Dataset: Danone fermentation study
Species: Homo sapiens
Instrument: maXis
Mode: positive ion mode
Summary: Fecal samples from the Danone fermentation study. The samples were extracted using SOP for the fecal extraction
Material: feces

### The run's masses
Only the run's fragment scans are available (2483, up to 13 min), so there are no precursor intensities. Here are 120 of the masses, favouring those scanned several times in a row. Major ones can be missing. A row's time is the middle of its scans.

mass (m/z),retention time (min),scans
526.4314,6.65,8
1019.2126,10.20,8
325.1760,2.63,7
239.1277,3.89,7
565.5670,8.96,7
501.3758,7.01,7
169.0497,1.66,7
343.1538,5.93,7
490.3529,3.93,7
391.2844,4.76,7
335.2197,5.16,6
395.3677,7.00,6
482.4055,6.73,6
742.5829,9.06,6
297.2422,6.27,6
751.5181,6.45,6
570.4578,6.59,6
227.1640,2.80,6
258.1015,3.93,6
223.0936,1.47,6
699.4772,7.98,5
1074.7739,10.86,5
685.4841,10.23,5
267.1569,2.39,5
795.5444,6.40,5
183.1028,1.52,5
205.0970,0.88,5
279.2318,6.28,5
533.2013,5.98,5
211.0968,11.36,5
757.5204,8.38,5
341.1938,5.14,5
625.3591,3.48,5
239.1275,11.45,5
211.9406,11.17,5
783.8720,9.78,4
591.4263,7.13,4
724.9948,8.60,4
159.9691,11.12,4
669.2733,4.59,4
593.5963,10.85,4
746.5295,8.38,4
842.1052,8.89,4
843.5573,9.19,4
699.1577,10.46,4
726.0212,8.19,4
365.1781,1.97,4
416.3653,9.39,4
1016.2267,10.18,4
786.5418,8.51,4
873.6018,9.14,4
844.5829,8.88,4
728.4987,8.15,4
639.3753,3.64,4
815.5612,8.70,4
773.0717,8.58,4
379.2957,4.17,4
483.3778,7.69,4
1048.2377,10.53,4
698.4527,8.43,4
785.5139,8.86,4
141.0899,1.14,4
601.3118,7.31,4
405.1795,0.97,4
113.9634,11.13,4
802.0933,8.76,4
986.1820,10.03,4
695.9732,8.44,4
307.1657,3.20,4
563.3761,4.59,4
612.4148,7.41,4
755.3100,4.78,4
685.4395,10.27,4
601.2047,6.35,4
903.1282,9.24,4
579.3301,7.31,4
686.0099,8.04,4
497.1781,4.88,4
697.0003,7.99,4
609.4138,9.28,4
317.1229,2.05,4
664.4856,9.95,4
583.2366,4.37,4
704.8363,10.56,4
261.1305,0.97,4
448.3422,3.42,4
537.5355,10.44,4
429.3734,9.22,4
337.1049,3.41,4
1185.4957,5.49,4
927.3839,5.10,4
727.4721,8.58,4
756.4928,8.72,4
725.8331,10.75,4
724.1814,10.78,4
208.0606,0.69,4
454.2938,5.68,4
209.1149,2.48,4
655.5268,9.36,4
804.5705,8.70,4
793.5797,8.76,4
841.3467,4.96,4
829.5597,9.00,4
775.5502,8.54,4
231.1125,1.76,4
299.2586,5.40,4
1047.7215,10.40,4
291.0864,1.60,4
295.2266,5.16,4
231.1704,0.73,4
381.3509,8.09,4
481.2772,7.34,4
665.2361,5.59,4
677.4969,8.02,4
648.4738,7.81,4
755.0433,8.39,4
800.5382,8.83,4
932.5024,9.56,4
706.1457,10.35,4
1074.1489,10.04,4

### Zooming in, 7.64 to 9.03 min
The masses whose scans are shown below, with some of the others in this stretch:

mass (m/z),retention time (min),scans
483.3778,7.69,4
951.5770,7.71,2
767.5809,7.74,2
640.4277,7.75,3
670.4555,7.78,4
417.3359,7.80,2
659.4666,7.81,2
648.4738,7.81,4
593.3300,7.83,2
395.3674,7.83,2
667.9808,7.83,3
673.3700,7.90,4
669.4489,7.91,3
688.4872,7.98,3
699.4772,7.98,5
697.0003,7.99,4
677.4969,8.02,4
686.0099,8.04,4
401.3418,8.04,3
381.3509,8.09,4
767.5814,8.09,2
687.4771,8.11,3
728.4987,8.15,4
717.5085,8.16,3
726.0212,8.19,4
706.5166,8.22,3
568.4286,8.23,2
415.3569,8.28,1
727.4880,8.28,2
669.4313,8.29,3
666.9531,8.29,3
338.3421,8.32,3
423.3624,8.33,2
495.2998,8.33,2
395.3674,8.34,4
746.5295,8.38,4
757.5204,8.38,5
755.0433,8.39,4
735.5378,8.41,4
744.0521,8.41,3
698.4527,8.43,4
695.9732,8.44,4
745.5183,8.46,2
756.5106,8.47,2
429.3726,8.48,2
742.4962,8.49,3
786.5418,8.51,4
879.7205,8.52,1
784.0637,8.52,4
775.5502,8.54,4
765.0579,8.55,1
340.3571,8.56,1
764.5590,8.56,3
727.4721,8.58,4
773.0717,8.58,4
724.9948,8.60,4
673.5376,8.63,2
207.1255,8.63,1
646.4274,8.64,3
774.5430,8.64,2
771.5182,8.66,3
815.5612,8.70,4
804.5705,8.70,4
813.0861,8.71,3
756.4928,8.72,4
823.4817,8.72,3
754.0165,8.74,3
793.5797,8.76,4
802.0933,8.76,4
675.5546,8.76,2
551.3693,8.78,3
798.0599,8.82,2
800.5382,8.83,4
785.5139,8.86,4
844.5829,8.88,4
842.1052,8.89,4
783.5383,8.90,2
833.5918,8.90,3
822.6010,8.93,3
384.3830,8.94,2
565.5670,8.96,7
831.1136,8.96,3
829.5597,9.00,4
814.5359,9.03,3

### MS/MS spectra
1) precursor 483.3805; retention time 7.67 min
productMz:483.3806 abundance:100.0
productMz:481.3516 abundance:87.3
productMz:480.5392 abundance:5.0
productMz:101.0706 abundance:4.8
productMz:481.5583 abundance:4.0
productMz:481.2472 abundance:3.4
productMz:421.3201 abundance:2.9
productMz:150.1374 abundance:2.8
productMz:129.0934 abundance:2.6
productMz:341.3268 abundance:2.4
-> The ion is C30H52NaO3+. A better scan would help confirm this.

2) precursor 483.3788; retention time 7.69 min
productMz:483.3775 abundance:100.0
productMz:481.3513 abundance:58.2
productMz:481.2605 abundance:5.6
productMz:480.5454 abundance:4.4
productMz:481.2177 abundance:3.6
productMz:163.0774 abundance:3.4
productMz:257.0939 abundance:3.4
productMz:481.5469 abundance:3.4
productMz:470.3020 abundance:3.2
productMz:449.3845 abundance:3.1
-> Ion formula probably C30H52NaO3+. A better scan would help confirm this.

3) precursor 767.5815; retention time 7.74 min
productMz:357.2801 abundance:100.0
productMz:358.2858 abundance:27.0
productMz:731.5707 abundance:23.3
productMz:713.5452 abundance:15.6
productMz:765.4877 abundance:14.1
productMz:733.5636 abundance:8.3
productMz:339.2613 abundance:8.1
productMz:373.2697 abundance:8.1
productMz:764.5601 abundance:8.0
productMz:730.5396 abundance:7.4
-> Likely formula C48H78O7 ([M+H]+, ion C48H79O7+).

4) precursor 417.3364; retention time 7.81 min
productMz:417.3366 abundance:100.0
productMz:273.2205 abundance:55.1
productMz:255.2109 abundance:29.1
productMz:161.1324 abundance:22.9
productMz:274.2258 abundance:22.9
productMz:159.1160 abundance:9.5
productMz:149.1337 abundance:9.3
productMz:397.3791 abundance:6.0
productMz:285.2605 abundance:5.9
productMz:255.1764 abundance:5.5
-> The ion is C27H45O3+. Estimated probability 1.00.
Peak assignments: 417.3366 C27H45O3+ (precursor); 273.2205 C19H29O+; 255.2109 C19H27+; 161.1324 C12H17+; 159.1160 C12H15+
Candidates for C27H44O3 [M+H]+, with the chance of each: Tigogenin, CC1CCC2(OC1)OC1CC3C4CCC5CC(O)CCC5(C)C4CCC3(C)C1C2C: 0.26; CC1CCC2(OC1)OC1CC3C4CCC5CCC(O)CC5(C)C4CCC3(C)C1C2C: 0.13; CC1=C(CCC(C)CO)OC2CC3C4CCC5CC(O)CCC5(C)C4CCC3(C)C12: 0.10; CC1CCC2(OC1)OC1CC3C4CCC5CCCCC5(C)C4CC(O)C3(C)C1C2C: 0.05; CC1COC2(CC3C(CC4C5CCC6CC(O)CCC6(C)C5CCC34C)O2)C(C)C1: 0.03; other: 0.43

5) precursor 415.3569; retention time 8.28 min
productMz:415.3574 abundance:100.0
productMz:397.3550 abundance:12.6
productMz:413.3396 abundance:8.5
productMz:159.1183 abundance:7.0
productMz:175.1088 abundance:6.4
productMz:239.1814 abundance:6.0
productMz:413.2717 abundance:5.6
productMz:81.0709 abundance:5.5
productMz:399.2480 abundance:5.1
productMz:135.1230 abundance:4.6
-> The ion is C28H47O2+. A better scan would help confirm this.

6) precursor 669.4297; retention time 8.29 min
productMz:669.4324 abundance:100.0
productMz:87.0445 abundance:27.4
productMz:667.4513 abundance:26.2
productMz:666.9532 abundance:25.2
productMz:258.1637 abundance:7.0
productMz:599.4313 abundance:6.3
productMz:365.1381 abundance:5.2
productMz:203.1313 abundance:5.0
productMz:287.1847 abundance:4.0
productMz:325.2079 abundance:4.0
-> Small ions: 87.0445 C4H7O2+.

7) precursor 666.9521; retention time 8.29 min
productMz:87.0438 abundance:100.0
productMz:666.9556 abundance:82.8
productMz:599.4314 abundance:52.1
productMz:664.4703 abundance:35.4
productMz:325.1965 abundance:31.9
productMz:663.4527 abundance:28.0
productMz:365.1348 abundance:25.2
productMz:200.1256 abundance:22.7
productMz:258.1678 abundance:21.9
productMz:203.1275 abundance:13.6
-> Small ions: 87.0438 C4H7O2+.

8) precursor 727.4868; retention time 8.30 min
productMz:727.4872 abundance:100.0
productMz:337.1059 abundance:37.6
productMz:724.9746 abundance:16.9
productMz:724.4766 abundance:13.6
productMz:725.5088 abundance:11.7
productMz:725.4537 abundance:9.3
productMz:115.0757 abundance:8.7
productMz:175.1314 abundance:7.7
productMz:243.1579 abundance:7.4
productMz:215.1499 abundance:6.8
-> Small ions: 115.0757 C6H11O2+.

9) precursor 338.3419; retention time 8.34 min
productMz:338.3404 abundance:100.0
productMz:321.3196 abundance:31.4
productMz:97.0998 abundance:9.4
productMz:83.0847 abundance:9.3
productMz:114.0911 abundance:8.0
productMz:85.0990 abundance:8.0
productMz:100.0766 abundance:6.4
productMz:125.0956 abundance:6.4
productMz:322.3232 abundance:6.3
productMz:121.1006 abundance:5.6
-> The ion is C22H44NO+.

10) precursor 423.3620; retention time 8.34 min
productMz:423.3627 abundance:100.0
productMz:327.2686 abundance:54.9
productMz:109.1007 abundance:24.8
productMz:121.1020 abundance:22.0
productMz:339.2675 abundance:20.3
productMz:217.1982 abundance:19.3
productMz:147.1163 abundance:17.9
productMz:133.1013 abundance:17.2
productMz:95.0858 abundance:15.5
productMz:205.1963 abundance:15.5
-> The ion is C30H47O+. A better scan would help confirm this. Estimated probability 0.95.
Peak assignments: 423.3627 C30H47O+ (precursor); 339.2675 C24H35O+ loss of C6H12; 327.2686 C23H35O+ loss of C7H12; 147.1163 C11H15+; 133.1013 C10H13+; 109.1007 C8H13+; 95.0858 C7H11+

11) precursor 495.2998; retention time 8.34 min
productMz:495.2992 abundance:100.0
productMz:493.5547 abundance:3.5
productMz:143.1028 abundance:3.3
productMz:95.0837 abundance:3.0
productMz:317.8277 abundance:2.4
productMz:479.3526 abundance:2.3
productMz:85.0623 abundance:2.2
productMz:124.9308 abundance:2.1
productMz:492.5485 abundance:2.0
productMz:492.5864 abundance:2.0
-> The ion is C29H45NaO3P+. This ion alone may not settle the call.

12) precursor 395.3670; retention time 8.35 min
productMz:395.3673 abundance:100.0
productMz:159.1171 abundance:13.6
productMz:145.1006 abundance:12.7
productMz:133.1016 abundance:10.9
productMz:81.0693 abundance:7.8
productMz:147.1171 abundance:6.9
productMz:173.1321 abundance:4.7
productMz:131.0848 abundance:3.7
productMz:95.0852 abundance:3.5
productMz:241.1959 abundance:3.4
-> Ion formula probably C29H47+. Estimated probability 0.88. Likely class: Steroids and steroid derivatives.
Peak assignments: 395.3673 C29H47+ (precursor); 173.1321 C13H17+; 159.1171 C12H15+; 147.1171 C11H15+; 145.1006 C11H13+; 133.1016 C10H13+; 131.0848 C10H11+; 95.0852 C7H11+; 81.0693 C6H9+
Candidates, with the chance of each: Ikshusterol, CCC(CCC(C)C1CCC2C3C(O)C=C4CC(O)CCC4(C)C3CCC12C)C(C)C as [M+H-2H2O]+: 0.19; Stigmast-4-ene-3,6-diol, CCC(CCC(C)C1CCC2C3CC(O)C4=CC(O)CCC4(C)C3CCC12C)C(C)C as [M+H-2H2O]+: 0.04; CCC(CCC(C)C1CCC2C3C=CC4=CC=CCC4(C)C3CCC12C)C(C)C as [M+H]+: 0.04; other: 0.73

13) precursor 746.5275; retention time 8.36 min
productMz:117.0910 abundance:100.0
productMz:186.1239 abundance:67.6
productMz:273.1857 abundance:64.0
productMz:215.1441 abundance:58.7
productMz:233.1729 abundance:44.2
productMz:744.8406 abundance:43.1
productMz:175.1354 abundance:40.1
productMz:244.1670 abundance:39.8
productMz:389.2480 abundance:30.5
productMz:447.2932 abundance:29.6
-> Small ions: 117.0910 C6H13O2+.

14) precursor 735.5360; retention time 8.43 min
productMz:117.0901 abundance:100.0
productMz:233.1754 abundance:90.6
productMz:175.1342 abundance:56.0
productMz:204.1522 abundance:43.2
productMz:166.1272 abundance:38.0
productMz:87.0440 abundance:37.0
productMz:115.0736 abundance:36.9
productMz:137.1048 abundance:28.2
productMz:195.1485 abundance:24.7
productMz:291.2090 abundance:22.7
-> Small ions: 87.0440 C4H7O2+.

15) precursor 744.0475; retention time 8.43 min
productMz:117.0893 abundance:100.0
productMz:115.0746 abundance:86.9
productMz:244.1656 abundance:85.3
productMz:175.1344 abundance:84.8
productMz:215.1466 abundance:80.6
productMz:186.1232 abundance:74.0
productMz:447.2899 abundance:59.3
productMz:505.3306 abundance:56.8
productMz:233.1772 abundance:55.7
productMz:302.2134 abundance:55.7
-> Not annotated.

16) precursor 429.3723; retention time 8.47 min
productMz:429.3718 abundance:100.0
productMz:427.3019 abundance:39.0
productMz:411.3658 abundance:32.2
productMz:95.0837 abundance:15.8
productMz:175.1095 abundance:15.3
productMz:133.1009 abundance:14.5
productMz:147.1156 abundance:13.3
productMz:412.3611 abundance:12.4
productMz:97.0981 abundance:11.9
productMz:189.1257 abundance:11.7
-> Ion formula probably C29H49O2+.

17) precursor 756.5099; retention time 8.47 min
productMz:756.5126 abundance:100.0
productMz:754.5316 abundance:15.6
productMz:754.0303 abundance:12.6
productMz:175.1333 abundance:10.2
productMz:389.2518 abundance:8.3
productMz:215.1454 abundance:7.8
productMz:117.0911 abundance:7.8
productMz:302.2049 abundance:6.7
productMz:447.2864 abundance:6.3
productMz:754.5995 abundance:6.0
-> Small ions: 117.0911 C6H13O2+.

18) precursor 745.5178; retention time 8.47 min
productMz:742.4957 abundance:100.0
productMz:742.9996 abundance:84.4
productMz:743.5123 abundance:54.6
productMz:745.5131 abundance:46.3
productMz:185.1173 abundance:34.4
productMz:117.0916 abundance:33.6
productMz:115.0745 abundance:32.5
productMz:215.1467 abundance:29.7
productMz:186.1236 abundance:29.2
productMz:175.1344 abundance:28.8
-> Not annotated.

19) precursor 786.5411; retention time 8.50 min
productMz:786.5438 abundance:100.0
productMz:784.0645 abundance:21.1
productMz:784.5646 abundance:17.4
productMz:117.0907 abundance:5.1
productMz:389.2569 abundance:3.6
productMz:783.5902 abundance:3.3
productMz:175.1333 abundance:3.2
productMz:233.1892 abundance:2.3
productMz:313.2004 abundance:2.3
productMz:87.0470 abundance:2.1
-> Ion formula probably C46H77NO7P+. A better scan would help confirm this.

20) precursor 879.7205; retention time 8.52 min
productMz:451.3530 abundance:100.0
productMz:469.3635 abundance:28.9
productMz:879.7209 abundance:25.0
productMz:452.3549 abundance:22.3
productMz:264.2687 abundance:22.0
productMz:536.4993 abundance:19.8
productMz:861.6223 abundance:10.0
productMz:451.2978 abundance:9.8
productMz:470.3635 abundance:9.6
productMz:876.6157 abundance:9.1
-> Ion formula probably C58H96NaO4+. Estimated probability 0.51.
Peak assignments: 879.7209 C58H96NaO4+ (precursor); 469.3635 C29H50NaO3+; 451.3530 C29H48NaO2+

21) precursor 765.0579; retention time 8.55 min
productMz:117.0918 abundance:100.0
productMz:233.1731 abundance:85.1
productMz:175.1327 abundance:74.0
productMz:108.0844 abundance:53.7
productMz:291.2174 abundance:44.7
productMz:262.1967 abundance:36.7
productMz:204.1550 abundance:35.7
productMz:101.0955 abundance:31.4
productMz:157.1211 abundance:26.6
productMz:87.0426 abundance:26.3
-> No confident match or formula.

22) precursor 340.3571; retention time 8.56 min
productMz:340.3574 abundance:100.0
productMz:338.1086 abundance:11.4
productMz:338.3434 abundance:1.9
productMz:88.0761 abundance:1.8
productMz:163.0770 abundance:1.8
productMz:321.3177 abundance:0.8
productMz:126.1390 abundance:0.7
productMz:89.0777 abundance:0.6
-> The ion is C22H46NO+. A better scan would help confirm this.

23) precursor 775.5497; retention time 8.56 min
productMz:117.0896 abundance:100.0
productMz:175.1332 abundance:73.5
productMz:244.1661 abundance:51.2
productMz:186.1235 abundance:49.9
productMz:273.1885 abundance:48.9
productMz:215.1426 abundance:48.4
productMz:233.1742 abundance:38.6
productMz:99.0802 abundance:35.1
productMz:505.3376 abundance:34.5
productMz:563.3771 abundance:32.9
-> Small ions: 99.0802 C6H11O+.

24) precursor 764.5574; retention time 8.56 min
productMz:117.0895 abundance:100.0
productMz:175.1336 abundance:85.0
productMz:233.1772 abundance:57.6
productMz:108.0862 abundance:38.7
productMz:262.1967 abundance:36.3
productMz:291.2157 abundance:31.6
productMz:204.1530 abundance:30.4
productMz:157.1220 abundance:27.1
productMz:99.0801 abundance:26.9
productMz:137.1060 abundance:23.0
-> Ion formula probably C44H79NO7P+. A better scan would help confirm this.

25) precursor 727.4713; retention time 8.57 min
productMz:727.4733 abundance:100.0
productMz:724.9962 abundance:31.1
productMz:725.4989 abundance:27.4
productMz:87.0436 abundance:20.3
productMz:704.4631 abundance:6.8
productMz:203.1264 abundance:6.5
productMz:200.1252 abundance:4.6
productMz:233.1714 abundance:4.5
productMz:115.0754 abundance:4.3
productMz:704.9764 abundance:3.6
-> Small ions: 115.0754 C6H11O2+, 87.0436 C4H7O2+.

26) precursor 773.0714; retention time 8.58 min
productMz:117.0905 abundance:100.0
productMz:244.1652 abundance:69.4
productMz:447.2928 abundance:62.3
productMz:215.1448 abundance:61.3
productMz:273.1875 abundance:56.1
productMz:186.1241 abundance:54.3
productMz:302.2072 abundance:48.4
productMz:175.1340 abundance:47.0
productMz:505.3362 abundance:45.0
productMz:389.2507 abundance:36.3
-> Unknown.

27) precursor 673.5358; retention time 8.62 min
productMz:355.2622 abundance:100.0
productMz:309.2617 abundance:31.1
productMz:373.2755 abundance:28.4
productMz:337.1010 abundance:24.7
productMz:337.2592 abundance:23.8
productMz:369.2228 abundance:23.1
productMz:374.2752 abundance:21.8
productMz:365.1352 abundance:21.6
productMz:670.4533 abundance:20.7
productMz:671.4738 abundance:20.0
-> No confident match or formula.

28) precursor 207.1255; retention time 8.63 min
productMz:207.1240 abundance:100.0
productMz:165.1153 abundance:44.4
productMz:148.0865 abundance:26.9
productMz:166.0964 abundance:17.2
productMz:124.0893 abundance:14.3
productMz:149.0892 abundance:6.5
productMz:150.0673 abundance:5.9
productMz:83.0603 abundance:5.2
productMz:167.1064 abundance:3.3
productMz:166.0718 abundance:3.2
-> Losses from the precursor: C2H2O to 165.1153. Small ions: 148.0865 C8H10N3+, 83.0603 C4H7N2+.

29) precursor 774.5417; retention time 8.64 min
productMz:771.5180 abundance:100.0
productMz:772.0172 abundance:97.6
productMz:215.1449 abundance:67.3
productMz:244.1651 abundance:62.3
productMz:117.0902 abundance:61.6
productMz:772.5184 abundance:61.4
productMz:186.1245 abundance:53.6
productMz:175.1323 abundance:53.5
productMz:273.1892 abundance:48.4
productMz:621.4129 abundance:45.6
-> Unassigned.

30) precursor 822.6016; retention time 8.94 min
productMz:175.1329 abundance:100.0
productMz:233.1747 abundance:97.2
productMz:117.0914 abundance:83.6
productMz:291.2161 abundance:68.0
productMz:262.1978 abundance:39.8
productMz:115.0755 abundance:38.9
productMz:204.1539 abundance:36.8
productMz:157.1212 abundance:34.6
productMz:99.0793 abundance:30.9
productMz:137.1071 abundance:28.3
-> Small ions: 137.1071 C8H13N2+, 117.0914 C6H13O2+, 115.0755 C6H11O2+.

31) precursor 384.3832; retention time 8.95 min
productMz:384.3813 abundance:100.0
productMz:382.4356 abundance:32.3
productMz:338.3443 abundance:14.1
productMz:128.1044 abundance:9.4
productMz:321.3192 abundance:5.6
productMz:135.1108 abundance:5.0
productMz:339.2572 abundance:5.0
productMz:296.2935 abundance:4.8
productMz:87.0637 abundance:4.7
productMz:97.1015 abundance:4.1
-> Ion formula probably C24H50NO2+.

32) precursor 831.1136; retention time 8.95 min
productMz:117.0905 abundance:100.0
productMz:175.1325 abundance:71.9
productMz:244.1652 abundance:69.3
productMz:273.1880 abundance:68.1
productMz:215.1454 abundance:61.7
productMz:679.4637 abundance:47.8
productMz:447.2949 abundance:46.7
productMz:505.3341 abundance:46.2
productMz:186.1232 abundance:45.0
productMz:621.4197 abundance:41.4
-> Not annotated.

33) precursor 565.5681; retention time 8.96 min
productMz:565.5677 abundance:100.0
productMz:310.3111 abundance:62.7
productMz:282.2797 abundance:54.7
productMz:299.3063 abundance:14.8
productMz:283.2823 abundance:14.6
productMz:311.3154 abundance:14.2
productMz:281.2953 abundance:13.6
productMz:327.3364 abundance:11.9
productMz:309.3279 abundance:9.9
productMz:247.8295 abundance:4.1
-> Likely N-[2-(hexadecanoylamino)ethyl]octadecanamide, CCCCCCCCCCCCCCCCCC(=O)NCCNC(=O)CCCCCCCCCCCCCCC or a close isomer (C36H72N2O2, [M+H]+). Estimated probability 0.72.
Peak assignments: 565.5677 C36H73N2O2+ (precursor); 327.3364 C20H43N2O+; 310.3111 C20H40NO+; 299.3063 C18H39N2O+; 282.2797 C18H36NO+; 281.2953 C18H37N2+

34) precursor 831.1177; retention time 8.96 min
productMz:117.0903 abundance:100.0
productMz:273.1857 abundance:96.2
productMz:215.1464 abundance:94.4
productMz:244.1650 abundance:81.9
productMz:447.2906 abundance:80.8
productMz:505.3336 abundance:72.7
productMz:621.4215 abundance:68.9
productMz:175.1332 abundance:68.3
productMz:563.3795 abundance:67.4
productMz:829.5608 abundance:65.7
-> No annotation.

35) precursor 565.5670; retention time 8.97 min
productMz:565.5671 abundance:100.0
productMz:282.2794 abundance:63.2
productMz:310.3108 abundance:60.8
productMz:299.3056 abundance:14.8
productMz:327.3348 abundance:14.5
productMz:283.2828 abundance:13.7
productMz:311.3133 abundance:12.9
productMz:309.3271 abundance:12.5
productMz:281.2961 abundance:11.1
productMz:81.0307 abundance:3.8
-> Likely N-[2-(hexadecanoylamino)ethyl]octadecanamide, CCCCCCCCCCCCCCCCCC(=O)NCCNC(=O)CCCCCCCCCCCCCCC or a close isomer (C36H72N2O2, [M+H]+). Estimated probability 0.71. Likely class: Fatty Acyls. A better scan would help confirm this.
Peak assignments: 565.5671 C36H73N2O2+ (precursor); 310.3108 C20H40NO+; 309.3271 C20H41N2+; 299.3056 C18H39N2O+; 282.2794 C18H36NO+

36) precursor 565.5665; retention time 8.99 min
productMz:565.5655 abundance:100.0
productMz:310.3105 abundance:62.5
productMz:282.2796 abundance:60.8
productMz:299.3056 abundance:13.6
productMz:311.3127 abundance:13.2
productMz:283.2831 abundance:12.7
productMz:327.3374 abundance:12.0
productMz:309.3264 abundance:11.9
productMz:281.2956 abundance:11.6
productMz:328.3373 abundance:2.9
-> Likely N-[2-(hexadecanoylamino)ethyl]octadecanamide, CCCCCCCCCCCCCCCCCC(=O)NCCNC(=O)CCCCCCCCCCCCCCC or a close isomer (C36H72N2O2, [M+H]+). Estimated probability 0.73. Likely class: Fatty Acyls.
Peak assignments: 565.5655 C36H73N2O2+ (precursor); 327.3374 C20H43N2O+; 310.3105 C20H40NO+; 309.3264 C20H41N2+; 299.3056 C18H39N2O+; 282.2796 C18H36NO+; 281.2956 C18H37N2+

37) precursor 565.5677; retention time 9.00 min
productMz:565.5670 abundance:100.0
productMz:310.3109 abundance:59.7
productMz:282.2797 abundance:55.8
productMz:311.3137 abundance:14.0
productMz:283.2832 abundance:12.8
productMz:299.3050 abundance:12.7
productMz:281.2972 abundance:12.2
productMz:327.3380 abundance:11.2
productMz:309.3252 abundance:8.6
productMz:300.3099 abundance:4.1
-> Likely N-[2-(hexadecanoylamino)ethyl]octadecanamide, CCCCCCCCCCCCCCCCCC(=O)NCCNC(=O)CCCCCCCCCCCCCCC or a close isomer (C36H72N2O2, [M+H]+). Estimated probability 0.73. Likely class: Fatty Acyls.
Peak assignments: 565.5670 C36H73N2O2+ (precursor); 327.3380 C20H43N2O+; 310.3109 C20H40NO+; 309.3252 C20H41N2+; 299.3050 C18H39N2O+; 282.2797 C18H36NO+

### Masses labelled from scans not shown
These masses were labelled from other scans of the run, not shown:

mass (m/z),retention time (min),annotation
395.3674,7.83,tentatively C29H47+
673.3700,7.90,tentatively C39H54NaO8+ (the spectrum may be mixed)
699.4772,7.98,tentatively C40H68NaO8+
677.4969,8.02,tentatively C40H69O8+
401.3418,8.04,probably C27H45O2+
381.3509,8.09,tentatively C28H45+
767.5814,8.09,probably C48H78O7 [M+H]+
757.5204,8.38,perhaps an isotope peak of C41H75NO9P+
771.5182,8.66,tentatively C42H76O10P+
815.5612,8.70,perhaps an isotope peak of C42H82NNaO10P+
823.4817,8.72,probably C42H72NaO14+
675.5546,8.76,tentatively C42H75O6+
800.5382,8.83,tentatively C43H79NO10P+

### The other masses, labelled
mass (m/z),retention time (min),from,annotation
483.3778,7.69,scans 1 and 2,probably C30H52NaO3+
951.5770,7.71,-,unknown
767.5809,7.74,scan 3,probably C48H78O7 [M+H]+
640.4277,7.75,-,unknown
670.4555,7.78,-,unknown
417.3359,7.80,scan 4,C27H45O3+
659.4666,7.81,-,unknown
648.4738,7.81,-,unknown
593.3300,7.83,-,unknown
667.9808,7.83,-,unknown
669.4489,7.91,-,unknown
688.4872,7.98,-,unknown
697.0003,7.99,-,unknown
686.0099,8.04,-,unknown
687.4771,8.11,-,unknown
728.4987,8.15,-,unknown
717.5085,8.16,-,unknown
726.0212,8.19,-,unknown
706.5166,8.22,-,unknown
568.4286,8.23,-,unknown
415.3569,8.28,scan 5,probably C28H47O2+
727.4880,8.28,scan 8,unknown
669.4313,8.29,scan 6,unknown
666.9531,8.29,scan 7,unknown
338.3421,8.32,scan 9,probably C22H44NO+
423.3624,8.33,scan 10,probably C30H47O+
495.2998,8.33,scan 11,probably C29H45NaO3P+
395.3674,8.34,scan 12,tentatively C29H47+
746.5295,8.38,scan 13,unknown
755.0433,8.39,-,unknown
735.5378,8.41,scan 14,unknown
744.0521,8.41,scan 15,unknown
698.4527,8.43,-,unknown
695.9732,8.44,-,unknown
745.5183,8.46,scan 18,unknown
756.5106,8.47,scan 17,unknown
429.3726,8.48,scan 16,tentatively C29H49O2+
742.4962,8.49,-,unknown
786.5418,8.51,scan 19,tentatively C46H77NO7P+
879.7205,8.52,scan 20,tentatively C58H96NaO4+
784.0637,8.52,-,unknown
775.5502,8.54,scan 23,unknown
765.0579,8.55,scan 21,unknown
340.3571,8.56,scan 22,probably C22H46NO+
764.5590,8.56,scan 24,tentatively C44H79NO7P+
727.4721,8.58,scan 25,unknown
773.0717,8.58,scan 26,unknown
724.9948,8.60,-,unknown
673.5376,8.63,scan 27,unknown
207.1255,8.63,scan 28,unknown
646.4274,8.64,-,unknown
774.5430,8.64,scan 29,unknown
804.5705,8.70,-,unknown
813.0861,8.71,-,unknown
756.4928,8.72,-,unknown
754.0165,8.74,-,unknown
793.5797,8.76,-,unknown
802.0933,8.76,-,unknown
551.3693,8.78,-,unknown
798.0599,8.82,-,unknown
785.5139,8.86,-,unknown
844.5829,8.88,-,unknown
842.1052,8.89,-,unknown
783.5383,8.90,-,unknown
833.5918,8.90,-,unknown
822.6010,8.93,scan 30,unknown
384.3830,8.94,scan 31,tentatively C24H50NO2+
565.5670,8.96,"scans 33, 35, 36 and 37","likely N-[2-(hexadecanoylamino)ethyl]octadecanamide or an isomer, C36H72N2O2 [M+H]+, usually a lab contaminant"
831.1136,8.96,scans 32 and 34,unknown
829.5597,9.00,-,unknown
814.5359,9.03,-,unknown